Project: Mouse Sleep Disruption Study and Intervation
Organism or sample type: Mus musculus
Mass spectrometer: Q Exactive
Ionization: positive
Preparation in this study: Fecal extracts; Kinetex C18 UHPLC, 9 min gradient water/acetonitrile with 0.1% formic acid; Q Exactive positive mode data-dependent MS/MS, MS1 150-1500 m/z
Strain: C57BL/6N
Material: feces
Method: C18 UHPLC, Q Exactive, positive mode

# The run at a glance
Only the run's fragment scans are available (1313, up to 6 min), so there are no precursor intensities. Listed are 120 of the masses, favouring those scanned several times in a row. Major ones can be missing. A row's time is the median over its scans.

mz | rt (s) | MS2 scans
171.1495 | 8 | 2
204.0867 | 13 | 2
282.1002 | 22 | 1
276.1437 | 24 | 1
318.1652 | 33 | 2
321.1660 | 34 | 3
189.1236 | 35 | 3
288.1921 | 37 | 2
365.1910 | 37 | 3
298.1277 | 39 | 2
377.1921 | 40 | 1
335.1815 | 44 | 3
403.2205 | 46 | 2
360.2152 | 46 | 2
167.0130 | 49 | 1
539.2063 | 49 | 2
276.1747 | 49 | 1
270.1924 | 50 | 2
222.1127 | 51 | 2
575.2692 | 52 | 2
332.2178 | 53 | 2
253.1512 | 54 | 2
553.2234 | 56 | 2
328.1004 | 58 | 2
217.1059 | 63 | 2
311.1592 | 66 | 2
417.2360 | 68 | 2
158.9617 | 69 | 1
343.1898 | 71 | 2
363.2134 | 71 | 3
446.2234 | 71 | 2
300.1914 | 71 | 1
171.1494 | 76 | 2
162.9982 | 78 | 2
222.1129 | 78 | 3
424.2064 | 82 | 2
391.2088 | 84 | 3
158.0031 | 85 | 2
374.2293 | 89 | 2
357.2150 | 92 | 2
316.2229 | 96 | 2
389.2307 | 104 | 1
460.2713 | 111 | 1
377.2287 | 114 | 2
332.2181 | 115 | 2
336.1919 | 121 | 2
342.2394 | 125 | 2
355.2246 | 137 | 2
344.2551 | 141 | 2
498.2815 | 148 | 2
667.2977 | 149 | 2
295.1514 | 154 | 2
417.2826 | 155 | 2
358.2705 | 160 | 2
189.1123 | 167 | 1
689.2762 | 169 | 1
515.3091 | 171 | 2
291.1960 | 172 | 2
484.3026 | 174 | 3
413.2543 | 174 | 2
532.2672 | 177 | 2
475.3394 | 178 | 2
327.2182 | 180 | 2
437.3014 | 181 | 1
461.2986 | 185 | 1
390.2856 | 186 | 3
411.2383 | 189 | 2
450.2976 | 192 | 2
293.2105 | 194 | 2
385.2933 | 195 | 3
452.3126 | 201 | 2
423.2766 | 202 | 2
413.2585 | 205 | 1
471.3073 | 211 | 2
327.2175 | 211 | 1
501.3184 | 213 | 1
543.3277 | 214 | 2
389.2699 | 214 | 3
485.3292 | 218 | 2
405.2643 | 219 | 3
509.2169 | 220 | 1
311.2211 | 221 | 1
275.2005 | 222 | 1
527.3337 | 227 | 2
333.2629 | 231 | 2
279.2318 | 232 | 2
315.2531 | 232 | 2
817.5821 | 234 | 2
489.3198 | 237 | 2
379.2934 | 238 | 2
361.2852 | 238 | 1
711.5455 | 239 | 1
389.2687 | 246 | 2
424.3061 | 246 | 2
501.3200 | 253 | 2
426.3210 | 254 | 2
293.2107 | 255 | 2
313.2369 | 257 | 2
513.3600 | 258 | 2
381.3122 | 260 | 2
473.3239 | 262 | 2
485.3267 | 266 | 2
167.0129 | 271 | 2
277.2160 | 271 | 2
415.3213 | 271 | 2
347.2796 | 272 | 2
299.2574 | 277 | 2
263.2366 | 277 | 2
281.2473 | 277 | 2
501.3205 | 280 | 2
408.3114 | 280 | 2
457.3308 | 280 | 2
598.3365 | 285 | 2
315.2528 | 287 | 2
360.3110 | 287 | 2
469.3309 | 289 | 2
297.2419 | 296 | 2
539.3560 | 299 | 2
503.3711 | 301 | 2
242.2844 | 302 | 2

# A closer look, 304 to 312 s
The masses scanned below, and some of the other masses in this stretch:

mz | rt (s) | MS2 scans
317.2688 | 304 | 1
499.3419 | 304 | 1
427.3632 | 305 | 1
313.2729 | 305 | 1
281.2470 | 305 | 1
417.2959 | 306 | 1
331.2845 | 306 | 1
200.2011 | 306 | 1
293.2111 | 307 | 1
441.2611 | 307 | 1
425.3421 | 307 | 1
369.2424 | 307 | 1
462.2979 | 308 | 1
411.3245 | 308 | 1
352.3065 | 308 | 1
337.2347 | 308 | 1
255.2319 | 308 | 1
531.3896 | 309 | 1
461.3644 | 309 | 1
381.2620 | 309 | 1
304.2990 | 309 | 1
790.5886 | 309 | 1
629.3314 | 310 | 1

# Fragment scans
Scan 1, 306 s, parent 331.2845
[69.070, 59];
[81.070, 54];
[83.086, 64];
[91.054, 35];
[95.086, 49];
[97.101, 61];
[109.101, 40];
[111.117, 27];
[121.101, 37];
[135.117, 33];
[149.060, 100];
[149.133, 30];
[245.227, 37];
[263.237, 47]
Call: Likely formula C19H38O4 ([M+H]+, ion C19H39O4+). Estimated probability 0.99. Likely class: Fatty Acyls.
Peak assignments: 69.070 C5H9+; 81.070 C6H9+; 83.086 C6H11+; 91.054 C7H7+; 95.086 C7H11+; 97.101 C7H13+; 109.101 C8H13+; 111.117 C8H15+; 121.101 C9H13+; 135.117 C10H15+; 149.133 C11H17+; 245.227 C18H29+; 263.237 C18H31O+
Candidates for C19H38O4 [M+H]+, with the chance of each: methyl 9,18-dihydroxyoctadecanoate, COC(=O)CCCCCCCC(O)CCCCCCCCCO: 14%; methyl 10,18-dihydroxyoctadecanoate, COC(=O)CCCCCCCCC(O)CCCCCCCCO: 13%; methyl 9,10-dihydroxyoctadecanoate, CCCCCCCCC(O)C(O)CCCCCCCC(=O)OC: 4%; something else: 69%

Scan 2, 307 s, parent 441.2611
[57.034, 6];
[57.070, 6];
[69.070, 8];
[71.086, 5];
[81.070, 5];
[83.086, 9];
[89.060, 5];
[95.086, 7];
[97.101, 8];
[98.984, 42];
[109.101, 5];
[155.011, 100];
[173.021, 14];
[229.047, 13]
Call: Tentatively the lipid LPG O-14:1 (C20H41O8P, [M+H]+). Estimated probability 0.62.
Peak assignments: 57.034 C3H5O+; 57.070 C4H9+; 69.070 C5H9+; 71.086 C5H11+; 81.070 C6H9+; 83.086 C6H11+; 89.060 C4H9O2+; 95.086 C7H11+; 97.101 C7H13+; 98.984 H4O4P+; 109.101 C8H13+; 155.011 C3H8O5P+; 173.021 C3H10O6P+; 229.047 C6H14O7P+

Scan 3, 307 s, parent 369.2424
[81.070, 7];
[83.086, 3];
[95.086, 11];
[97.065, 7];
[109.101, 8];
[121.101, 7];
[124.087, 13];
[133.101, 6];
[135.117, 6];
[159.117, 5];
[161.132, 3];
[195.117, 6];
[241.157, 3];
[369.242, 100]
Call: Appears at about the same time as scan 1, and the two masses fit one molecule, C19H38O4, as [M+H]+ there and [M+K]+ here. Going by this scan only: Ion formula probably C24H33O3+. Estimated probability 0.74.
Peak assignments: 81.070 C6H9+; 83.086 C6H11+; 95.086 C7H11+; 97.065 C6H9O+; 109.101 C8H13+; 121.101 C9H13+; 133.101 C10H13+; 135.117 C10H15+; 159.117 C12H15+; 161.132 C12H17+; 195.117 C15H15+; 369.242 C24H33O3+ precursor

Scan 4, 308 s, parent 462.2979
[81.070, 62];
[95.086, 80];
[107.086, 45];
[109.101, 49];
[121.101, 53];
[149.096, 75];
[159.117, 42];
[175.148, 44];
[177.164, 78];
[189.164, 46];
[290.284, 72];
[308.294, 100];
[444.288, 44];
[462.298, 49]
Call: Probably LPE O-18:3, C23H44NO6P, as [M+H]+. This scan alone may not settle the call. Estimated probability 0.79.
Peak assignments: 81.070 C6H9+; 95.086 C7H11+; 107.086 C8H11+; 109.101 C8H13+; 121.101 C9H13+; 149.096 C10H13O+; 159.117 C12H15+; 175.148 C13H19+; 177.164 C13H21+; 189.164 C14H21+; 290.284 C20H36N+; 308.294 C20H38NO+; 444.288 C23H43NO5P+ (H2O lost); 462.298 C23H45NO6P+ precursor

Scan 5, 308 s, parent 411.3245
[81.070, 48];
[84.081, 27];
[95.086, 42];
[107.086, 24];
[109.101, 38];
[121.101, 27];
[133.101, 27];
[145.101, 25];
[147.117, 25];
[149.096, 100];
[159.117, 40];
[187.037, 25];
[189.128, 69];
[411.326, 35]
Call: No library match. No formula scored well. Fragments with one fitting formula: 159.117 C12H15+, 147.117 C11H15+, 145.101 C11H13+, 133.101 C10H13+, 121.101 C9H13+, 109.101 C8H13+, 107.086 C8H11+, 95.086 C7H11+, 84.081 C5H10N+, 81.070 C6H9+. Possible markers: 84.081 (lysine or pipecolate immonium).

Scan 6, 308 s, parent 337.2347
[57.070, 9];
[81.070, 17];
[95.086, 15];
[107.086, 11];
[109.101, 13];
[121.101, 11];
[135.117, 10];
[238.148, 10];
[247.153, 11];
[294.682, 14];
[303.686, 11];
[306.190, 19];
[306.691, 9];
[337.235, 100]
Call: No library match. No formula scored well. Fragments with one fitting formula: 135.117 C10H15+, 121.101 C9H13+, 109.101 C8H13+, 107.086 C8H11+, 95.086 C7H11+, 81.070 C6H9+, 57.070 C4H9+.

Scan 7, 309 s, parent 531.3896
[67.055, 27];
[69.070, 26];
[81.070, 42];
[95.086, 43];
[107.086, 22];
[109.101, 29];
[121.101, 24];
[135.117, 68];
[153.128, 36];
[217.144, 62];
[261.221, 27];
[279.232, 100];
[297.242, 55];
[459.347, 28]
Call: Likely formula C29H54O8 ([M+H]+, ion C29H55O8+). Estimated probability 0.71.
Peak assignments: 67.055 C5H7+; 69.070 C5H9+; 81.070 C6H9+; 95.086 C7H11+; 107.086 C8H11+; 109.101 C8H13+; 121.101 C9H13+; 135.117 C10H15+; 153.128 C10H17O+; 217.144 C11H21O4+; 261.221 C18H29O+; 279.232 C18H31O2+; 297.242 C18H33O3+; 459.347 C29H47O4+

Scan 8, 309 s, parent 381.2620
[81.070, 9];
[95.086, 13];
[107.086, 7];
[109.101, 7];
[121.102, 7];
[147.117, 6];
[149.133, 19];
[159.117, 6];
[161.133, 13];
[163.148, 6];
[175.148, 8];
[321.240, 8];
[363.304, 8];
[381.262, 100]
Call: Ion formula probably C22H37O5+. This scan alone may not settle the call. Estimated probability 0.58.
Peak assignments: 81.070 C6H9+; 95.086 C7H11+; 107.086 C8H11+; 109.101 C8H13+; 121.102 C9H13+; 147.117 C11H15+; 149.133 C11H17+; 159.117 C12H15+; 161.133 C12H17+; 163.148 C12H19+; 175.148 C13H19+; 381.262 C22H37O5+ precursor
Candidates for C22H36O5 [M+H]+, with the chance of each: CC(=O)OC1C(O)C(C)=C(CCC(C)CC(=O)O)C2(C)CCCC(C)(C)C12: 24%; something else: 76%

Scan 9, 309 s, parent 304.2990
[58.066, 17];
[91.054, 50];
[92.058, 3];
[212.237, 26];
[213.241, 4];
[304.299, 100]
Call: Likely Benzododecinium, CCCCCCCCCCCC[N+](C)(C)Cc1ccccc1 or a close isomer (C21H38N, [M]+). Estimated probability 0.83. Likely class: Benzene and substituted derivatives.
Peak assignments: 58.066 C3H8N+; 91.054 C7H7+; 212.237 C14H30N+ (C7H8 lost); 304.299 C21H38N+ precursor

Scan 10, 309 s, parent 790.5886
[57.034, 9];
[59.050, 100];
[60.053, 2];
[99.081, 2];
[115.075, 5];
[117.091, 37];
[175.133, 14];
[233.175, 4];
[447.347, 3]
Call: Likely CC(O)COC(C)COC(C)COC(C)COC(C)COC(C)COC(C)COC(C)COC(C)COC(C)COC(C)COC(C)COC(C)CO (C39H80O14, [M+NH4]+). Estimated probability 0.77. Likely class: Organooxygen compounds.
Peak assignments: 57.034 C3H5O+; 59.050 C3H7O+; 115.075 C6H11O2+; 117.091 C6H13O2+; 175.133 C9H19O3+; 233.175 C12H25O4+
Candidates for C39H80O14 [M+NH4]+, with the chance of each: CC(O)COC(C)COC(C)COC(C)COC(C)COC(C)COC(C)COC(C)COC(C)COC(C)COC(C)COC(C)COC(C)CO: 77%; something else: 23%

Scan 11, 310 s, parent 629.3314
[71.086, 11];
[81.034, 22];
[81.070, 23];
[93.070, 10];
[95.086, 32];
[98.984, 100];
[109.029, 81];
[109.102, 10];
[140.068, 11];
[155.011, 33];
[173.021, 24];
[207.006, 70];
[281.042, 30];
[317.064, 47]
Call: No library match. Tentative formulas, best first: C28H54O13P+, score 0.26. Fragments with one fitting formula: 109.102 C8H13+, 95.086 C7H11+, 93.070 C7H9+, 81.070 C6H9+, 71.086 C5H11+.

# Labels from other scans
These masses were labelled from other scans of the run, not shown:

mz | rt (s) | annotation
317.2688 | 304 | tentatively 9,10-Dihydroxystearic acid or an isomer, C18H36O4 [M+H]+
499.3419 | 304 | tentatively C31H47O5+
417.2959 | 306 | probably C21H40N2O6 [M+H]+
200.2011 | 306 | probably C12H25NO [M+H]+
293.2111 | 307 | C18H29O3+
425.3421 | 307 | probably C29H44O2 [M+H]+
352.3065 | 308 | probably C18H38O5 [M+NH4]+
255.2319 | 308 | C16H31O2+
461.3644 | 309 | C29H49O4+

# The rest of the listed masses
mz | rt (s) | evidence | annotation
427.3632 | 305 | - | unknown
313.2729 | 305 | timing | probably [M+H-H2O]+ of the molecule that gives 331.2845 (C19H38O4)
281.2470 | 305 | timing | probably [M+H-2H2O]+ of the molecule that gives 317.2688 (tentatively 9,10-Dihydroxystearic acid or an isomer)
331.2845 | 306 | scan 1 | probably C19H38O4 [M+H]+
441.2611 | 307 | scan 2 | tentatively LPG O-14:1, C20H41O8P [M+H]+
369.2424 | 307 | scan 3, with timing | tentatively C24H33O3+, though it may just be [M+K]+ of the molecule that gives 331.2845 (C19H38O4)
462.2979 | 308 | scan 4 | likely LPE O-18:3, C23H44NO6P [M+H]+
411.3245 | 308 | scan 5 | unknown
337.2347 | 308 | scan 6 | unknown
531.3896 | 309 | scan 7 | probably C29H54O8 [M+H]+
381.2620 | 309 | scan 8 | tentatively C22H37O5+
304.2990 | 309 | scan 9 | likely Benzododecinium or an isomer, C21H38N [M]+, usually a lab contaminant
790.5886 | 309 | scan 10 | likely CC(O)COC(C)COC(C)COC(C)COC(C)COC(C)COC(C)COC(C)COC(C)COC(C)COC(C)COC(C)COC(C)CO, C39H80O14 [M+NH4]+, usually a lab contaminant
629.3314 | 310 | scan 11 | unknown

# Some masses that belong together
- At 304 s, 2 masses probably come from one molecule, tentatively 9,10-Dihydroxystearic acid or an isomer (C18H36O4): 317.2688 [M+H]+ and 281.2470 [M+H-2H2O]+.
- At 306 s, 2 masses probably come from one molecule, C19H38O4: 331.2845 [M+H]+ and 313.2729 [M+H-H2O]+.